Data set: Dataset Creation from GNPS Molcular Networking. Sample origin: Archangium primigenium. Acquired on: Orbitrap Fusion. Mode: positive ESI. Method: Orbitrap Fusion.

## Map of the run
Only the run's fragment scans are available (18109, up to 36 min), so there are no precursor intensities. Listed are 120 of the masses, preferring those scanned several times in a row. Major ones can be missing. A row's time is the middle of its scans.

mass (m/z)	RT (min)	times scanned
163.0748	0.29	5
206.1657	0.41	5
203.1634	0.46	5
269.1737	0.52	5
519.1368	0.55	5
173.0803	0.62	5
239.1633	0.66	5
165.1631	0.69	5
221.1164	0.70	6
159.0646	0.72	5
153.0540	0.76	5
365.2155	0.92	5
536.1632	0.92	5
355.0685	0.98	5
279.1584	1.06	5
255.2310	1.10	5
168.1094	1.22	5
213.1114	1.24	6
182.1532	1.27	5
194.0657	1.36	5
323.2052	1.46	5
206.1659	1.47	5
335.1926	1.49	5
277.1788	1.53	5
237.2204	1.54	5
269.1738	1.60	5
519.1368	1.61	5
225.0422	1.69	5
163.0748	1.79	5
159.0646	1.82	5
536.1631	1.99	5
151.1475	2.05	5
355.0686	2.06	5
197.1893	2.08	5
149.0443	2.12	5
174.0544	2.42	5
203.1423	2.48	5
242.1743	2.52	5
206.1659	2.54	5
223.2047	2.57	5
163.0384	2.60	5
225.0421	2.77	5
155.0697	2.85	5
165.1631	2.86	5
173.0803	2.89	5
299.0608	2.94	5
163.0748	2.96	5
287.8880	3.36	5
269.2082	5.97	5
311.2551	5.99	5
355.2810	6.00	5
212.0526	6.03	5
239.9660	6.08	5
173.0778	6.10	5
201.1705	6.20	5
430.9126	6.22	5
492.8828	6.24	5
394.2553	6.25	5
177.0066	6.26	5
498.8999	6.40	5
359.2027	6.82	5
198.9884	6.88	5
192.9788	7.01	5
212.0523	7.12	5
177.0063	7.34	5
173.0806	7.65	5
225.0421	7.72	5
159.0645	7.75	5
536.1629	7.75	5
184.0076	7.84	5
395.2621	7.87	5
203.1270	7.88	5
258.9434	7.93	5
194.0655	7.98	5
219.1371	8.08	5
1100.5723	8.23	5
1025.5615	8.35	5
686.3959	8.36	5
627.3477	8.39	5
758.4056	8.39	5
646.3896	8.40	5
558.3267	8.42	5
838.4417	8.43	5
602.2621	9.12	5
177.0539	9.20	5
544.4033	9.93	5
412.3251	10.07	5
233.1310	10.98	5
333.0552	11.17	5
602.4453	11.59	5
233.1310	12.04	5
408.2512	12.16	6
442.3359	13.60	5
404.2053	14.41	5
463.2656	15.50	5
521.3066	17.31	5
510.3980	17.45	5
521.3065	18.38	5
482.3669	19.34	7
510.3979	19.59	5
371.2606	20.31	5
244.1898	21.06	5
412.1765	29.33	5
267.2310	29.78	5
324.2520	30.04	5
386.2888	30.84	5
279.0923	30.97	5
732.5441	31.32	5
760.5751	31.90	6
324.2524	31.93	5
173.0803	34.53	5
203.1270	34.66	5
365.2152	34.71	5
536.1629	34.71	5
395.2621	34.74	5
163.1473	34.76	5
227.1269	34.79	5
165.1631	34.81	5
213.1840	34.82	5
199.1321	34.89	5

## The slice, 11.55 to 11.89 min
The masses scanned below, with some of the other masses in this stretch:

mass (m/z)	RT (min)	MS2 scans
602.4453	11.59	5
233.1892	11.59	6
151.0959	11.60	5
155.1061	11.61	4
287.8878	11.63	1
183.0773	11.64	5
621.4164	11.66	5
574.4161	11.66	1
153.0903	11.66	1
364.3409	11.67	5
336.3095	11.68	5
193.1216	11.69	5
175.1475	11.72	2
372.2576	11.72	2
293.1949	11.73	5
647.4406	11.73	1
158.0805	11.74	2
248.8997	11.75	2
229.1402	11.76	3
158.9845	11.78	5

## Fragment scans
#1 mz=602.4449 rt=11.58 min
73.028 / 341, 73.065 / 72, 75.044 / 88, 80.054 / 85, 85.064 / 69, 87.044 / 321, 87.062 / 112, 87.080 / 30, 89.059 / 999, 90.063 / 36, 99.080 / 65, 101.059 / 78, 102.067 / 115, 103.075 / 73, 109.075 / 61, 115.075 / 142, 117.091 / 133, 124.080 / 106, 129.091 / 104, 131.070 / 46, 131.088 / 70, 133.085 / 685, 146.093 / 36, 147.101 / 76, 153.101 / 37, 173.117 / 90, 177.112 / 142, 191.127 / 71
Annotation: C29H64NO11+; most likely C29H60O11 as [M+NH4]+. No structure assigned.
Annotated peaks: 73.028 = C3H5O2+ | 73.065 = C4H9O+ | 75.044 = C3H7O2+ | 85.064 = C5H9O+ | 87.044 = C4H7O2+ | 89.059 = C4H9O2+ | 99.080 = C6H11O+ | 101.059 = C5H9O2+ | 103.075 = C5H11O2+ | 115.075 = C6H11O2+ | 117.091 = C6H13O2+ | 129.091 = C7H13O2+ | 131.070 = C6H11O3+ | 147.101 = C7H15O3+ | 173.117 = C9H17O3+ | 177.112 = C8H17O4+ | 191.127 = C9H19O4+

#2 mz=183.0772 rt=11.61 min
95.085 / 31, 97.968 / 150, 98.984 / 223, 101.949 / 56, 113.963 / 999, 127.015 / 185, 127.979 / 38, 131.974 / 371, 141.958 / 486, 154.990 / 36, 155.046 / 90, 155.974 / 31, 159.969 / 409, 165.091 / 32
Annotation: Tentative composition C6H16O4P+. Much of the strong signal is not assigned to this ion.

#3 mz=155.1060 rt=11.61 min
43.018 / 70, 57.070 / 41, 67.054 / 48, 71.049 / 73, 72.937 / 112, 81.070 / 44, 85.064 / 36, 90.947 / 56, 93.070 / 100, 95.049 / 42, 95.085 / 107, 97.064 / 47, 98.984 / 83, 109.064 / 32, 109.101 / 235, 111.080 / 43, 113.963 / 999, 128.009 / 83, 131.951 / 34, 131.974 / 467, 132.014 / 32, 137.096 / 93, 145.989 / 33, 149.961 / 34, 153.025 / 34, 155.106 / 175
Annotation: C9H15O2+; most likely C9H14O2 as [M+H]+. No structure assigned. Much of the strong signal is not assigned to this ion.

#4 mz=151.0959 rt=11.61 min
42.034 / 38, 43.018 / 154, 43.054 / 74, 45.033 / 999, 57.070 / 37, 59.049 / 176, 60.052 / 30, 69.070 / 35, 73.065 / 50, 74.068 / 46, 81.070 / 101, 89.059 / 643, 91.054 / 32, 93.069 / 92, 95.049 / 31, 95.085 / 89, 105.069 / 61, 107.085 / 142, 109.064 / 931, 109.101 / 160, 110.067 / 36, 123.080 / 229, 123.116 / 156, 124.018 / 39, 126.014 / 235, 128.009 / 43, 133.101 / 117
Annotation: C6H15O4+; most likely C6H14O4 as [M+H]+. No structure assigned.

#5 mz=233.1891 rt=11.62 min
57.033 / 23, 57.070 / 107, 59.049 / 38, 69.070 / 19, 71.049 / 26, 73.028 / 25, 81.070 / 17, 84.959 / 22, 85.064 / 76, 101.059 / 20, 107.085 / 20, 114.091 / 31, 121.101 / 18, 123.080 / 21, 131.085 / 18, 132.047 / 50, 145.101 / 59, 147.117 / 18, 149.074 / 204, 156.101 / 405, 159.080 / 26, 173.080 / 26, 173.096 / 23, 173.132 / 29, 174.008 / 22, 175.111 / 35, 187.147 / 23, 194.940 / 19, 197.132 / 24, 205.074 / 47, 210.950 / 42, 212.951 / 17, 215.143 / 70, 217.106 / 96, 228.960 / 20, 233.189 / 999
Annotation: Tentative composition C16H25O+. This scan alone may not settle the call.

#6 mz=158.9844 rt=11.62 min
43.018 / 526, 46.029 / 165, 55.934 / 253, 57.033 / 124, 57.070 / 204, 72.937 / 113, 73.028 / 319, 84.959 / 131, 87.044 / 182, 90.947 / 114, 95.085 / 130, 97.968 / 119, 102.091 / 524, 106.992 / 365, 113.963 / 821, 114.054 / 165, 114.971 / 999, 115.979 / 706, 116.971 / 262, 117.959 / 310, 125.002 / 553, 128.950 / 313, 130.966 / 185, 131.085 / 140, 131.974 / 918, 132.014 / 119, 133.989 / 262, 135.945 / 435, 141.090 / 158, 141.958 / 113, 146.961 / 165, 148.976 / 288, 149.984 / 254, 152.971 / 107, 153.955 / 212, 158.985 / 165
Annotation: Likely iron adduct ion: FeC3H7N2O2+.

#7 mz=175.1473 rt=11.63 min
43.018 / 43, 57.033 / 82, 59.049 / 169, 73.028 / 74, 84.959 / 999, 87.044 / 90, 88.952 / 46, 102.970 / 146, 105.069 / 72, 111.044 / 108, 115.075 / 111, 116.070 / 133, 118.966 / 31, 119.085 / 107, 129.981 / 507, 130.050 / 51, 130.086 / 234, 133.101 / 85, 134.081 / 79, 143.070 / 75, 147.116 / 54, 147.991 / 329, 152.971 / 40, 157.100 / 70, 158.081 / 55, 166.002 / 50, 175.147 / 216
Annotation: Tentative composition C13H19+. The call may need more than this one scan. Much of the strong signal is not assigned to this ion.

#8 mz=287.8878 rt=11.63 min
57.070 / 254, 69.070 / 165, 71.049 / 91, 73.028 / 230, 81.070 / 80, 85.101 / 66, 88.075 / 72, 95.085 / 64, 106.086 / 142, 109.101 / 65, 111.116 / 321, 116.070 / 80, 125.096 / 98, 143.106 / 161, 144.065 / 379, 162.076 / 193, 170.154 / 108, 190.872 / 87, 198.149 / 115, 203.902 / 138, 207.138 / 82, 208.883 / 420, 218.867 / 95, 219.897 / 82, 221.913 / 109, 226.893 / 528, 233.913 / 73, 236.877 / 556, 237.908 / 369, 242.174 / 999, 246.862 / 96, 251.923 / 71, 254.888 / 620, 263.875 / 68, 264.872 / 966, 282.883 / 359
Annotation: Fragments with one fitting formula: 85.101 C6H13+, 81.070 C6H9+, 73.028 C3H5O2+, 71.049 C4H7O+, 69.070 C5H9+, 57.070 C4H9+. No formula scored well. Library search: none.

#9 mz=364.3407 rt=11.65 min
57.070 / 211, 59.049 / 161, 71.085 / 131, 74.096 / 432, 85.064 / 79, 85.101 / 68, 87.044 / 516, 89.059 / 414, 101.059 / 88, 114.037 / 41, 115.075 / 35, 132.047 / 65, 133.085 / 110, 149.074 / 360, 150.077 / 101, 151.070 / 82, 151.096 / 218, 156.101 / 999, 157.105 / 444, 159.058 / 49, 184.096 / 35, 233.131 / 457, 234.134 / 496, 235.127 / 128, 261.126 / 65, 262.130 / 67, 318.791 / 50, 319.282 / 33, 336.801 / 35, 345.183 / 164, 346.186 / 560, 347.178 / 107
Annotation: Tentative composition C20H46NO4+. This scan alone may not settle the call.

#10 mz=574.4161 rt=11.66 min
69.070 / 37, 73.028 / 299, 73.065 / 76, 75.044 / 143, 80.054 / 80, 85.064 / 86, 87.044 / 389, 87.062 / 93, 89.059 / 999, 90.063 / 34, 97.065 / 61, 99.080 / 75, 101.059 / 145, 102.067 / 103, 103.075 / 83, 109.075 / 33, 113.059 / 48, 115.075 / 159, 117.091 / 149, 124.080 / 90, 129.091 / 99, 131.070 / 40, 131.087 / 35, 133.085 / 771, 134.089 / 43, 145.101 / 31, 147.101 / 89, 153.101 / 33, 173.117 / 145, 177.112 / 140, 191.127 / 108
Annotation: C27H60NO11+; most likely C27H56O11 as [M+NH4]+. No structure assigned. Likely class: Organooxygen compounds.
Annotated peaks: 73.028 = C3H5O2+ | 73.065 = C4H9O+ | 75.044 = C3H7O2+ | 85.064 = C5H9O+ | 87.044 = C4H7O2+ | 89.059 = C4H9O2+ | 97.065 = C6H9O+ | 99.080 = C6H11O+ | 101.059 = C5H9O2+ | 103.075 = C5H11O2+ | 113.059 = C6H9O2+ | 115.075 = C6H11O2+ | 117.091 = C6H13O2+ | 129.091 = C7H13O2+ | 131.070 = C6H11O3+ | 147.101 = C7H15O3+ | 173.117 = C9H17O3+ | 177.112 = C8H17O4+ | 191.127 = C9H19O4+

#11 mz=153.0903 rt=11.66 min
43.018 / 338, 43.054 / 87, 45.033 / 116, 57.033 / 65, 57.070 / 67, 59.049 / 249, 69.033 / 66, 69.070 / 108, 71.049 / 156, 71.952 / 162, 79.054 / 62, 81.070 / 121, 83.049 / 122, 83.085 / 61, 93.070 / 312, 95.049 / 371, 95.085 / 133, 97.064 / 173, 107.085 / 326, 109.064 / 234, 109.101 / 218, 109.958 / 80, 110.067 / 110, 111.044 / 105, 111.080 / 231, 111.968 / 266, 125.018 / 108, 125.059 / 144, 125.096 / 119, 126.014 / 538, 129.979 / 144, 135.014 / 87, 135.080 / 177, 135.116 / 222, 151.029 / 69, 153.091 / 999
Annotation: C9H13O2+; most likely C9H12O2 as [M+H]+. No structure assigned.
Annotated peaks: 43.018 = C2H3O+ | 43.054 = C3H7+ | 45.033 = C2H5O+ | 57.033 = C3H5O+ | 57.070 = C4H9+ | 59.049 = C3H7O+ | 69.033 = C4H5O+ | 69.070 = C5H9+ | 71.049 = C4H7O+ | 79.054 = C6H7+ | 81.070 = C6H9+ | 83.049 = C5H7O+ | 83.085 = C6H11+ | 93.070 = C7H9+ | 95.049 = C6H7O+ | 95.085 = C7H11+ | 97.064 = C6H9O+ | 107.085 = C8H11+ | 109.064 = C7H9O+ | 109.101 = C8H13+ | 111.044 = C6H7O2+ | 111.080 = C7H11O+ | 125.059 = C7H9O2+ | 125.096 = C8H13O+ | 135.080 = C9H11O+ | 153.091 = C9H13O2+ precursor

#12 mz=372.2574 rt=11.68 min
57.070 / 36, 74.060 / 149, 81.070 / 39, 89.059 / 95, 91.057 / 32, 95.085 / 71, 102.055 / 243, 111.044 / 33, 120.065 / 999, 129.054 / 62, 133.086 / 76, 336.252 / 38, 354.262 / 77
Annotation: Tentative composition C16H38NO8+. This ion alone may not settle the call.
Annotated peaks: 74.060 = C3H8NO+ | 89.059 = C4H9O2+ | 95.085 = C7H11+ | 102.055 = C4H8NO2+ | 120.065 = C4H10NO3+ | 129.054 = C6H9O3+

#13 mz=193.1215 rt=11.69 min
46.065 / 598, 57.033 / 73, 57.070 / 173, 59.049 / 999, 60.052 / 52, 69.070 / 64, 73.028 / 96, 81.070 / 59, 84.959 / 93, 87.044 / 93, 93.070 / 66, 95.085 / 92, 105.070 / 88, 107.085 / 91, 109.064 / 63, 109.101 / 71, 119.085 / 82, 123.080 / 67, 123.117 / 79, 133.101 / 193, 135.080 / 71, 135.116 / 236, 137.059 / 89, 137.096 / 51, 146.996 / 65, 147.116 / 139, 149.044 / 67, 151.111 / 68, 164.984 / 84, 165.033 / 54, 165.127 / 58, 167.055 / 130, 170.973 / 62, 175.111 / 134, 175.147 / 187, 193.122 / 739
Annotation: C12H17O2+; most likely C12H16O2 as [M+H]+. No structure assigned.
Annotated peaks: 57.033 = C3H5O+ | 57.070 = C4H9+ | 59.049 = C3H7O+ | 69.070 = C5H9+ | 73.028 = C3H5O2+ | 81.070 = C6H9+ | 87.044 = C4H7O2+ | 93.070 = C7H9+ | 95.085 = C7H11+ | 105.070 = C8H9+ | 107.085 = C8H11+ | 109.064 = C7H9O+ | 109.101 = C8H13+ | 119.085 = C9H11+ | 123.080 = C8H11O+ | 123.117 = C9H15+ | 135.080 = C9H11O+ | 135.116 = C10H15+ | 137.059 = C8H9O2+ | 137.096 = C9H13O+ | 147.116 = C11H15+ | 151.111 = C10H15O+ | 165.127 = C11H17O+ | 175.111 = C12H15O+ | 193.122 = C12H17O2+ precursor

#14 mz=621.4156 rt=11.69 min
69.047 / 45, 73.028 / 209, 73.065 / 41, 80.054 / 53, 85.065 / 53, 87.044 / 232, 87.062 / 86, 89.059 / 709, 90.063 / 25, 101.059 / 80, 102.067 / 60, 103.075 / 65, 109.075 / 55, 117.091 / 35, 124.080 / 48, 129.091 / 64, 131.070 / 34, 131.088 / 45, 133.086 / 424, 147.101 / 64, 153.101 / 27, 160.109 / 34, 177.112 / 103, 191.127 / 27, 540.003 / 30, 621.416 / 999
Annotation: Fragments with one fitting formula: 147.101 C7H15O3+, 129.091 C7H13O2+, 103.075 C5H11O2+, 101.059 C5H9O2+, 89.059 C4H9O2+, 87.044 C4H7O2+, 85.065 C5H9O+, 73.065 C4H9O+, 73.028 C3H5O2+. Ranked ion formulas (unconfirmed): C30H62NaO11+, score 0.10. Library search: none.

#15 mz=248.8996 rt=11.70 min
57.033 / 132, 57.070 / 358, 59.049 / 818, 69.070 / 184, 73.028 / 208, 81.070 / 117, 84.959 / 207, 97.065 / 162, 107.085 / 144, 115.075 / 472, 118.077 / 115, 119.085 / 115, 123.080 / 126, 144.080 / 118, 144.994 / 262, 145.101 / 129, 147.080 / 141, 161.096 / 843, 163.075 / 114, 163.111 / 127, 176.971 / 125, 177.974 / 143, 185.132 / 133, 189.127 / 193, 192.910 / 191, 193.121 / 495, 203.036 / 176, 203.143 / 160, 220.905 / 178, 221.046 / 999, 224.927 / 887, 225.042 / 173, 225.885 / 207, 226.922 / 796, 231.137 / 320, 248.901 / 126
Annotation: Precursor loses CO to 220.905. No formula scored well. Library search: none.

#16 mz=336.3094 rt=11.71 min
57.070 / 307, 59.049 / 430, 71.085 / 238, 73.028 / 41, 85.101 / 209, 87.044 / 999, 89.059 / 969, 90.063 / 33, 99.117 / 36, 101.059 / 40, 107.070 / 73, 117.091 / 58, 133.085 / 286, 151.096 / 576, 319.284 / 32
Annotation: Tentatively Triethylene Glycol Monododecyl Ether, CCCCCCCCCCCCOCCOCCOCCO or a related isomer (C18H38O4, [M+NH4]+). Likely class: Organooxygen compounds.
Annotated peaks: 57.070 = C4H9+ | 59.049 = C3H7O+ | 71.085 = C5H11+ | 73.028 = C3H5O2+ | 85.101 = C6H13+ | 87.044 = C4H7O2+ | 107.070 = C4H11O3+ | 117.091 = C6H13O2+ | 151.096 = C6H15O4+

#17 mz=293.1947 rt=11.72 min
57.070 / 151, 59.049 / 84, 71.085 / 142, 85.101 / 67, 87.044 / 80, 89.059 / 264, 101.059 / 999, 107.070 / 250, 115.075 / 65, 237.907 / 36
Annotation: C14H29O6+; most likely C14H28O6 as [M+H]+. No structure assigned.
Annotated peaks: 57.070 = C4H9+ | 59.049 = C3H7O+ | 71.085 = C5H11+ | 85.101 = C6H13+ | 87.044 = C4H7O2+ | 89.059 = C4H9O2+ | 101.059 = C5H9O2+ | 107.070 = C4H11O3+ | 115.075 = C6H11O2+

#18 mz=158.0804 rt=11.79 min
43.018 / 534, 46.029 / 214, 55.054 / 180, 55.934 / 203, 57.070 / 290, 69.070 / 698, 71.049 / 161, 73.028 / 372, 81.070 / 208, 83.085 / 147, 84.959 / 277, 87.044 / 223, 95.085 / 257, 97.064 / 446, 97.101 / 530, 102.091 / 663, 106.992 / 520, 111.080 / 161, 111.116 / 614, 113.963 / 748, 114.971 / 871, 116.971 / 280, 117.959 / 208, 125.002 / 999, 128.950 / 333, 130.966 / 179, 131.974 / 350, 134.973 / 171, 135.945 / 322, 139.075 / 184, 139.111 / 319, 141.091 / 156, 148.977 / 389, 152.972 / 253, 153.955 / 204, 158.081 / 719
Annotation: Tentative composition C7H12NO3+. The call may need more than this one scan.

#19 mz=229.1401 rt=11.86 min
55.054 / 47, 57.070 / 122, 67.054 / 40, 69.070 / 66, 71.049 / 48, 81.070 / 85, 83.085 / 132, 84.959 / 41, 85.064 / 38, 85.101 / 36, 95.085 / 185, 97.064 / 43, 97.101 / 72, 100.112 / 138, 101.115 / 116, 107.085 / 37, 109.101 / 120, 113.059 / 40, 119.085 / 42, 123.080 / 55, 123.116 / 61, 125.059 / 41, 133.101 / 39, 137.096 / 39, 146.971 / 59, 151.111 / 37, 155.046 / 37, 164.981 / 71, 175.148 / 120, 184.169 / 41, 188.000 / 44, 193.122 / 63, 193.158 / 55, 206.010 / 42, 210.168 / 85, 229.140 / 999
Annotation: C10H22NaO4+; most likely C10H22O4 as [M+Na]+. No structure assigned. Likely class: Organooxygen compounds. This ion alone may not settle the call.
Annotated peaks: 55.054 = C4H7+ | 57.070 = C4H9+ | 67.054 = C5H7+ | 69.070 = C5H9+ | 71.049 = C4H7O+ | 81.070 = C6H9+ | 83.085 = C6H11+ | 85.064 = C5H9O+ | 85.101 = C6H13+ | 95.085 = C7H11+ | 97.064 = C6H9O+ | 97.101 = C7H13+ | 107.085 = C8H11+ | 109.101 = C8H13+ | 113.059 = C6H9O2+ | 119.085 = C9H11+ | 123.080 = C8H11O+ | 123.116 = C9H15+ | 137.096 = C9H13O+ | 151.111 = C10H15O+ | 229.140 = C10H22NaO4+ precursor

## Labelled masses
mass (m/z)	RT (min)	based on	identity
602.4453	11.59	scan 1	probably C29H60O11 [M+NH4]+
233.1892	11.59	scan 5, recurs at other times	tentatively C16H25O+ (perhaps background, or a peak's tail)
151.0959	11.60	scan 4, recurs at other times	probably C6H14O4 [M+H]+ (perhaps background, or a peak's tail)
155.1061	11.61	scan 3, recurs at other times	probably C9H14O2 [M+H]+ (the spectrum may be mixed) (perhaps background, or a peak's tail)
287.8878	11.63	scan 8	no label
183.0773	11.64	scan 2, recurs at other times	tentatively C6H16O4P+ (the spectrum may be mixed) (perhaps background, or a peak's tail)
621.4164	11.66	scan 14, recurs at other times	no label (perhaps background, or a peak's tail)
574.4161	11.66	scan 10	probably C27H56O11 [M+NH4]+
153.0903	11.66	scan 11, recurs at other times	probably C9H12O2 [M+H]+ (perhaps background, or a peak's tail)
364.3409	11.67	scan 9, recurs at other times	tentatively C20H46NO4+ (perhaps background, or a peak's tail)
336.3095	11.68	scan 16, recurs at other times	tentatively Triethylene Glycol Monododecyl Ether or an isomer, C18H38O4 [M+NH4]+, usually a lab contaminant (perhaps background, or a peak's tail)
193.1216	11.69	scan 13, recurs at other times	probably C12H16O2 [M+H]+ (perhaps background, or a peak's tail)
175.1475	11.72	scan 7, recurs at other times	tentatively C13H19+ (the spectrum may be mixed) (perhaps background, or a peak's tail)
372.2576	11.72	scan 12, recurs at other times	tentatively C16H38NO8+ (perhaps background, or a peak's tail)
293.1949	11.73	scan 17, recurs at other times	probably C14H28O6 [M+H]+ (perhaps background, or a peak's tail)
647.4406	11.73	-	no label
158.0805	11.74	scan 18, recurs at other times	tentatively C7H12NO3+ (perhaps background, or a peak's tail)
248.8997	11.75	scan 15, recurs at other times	no label (perhaps background, or a peak's tail)
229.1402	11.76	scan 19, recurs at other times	probably C10H22O4 [M+Na]+ (perhaps background, or a peak's tail)
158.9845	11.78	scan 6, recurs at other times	probably an iron adduct ion (perhaps background, or a peak's tail)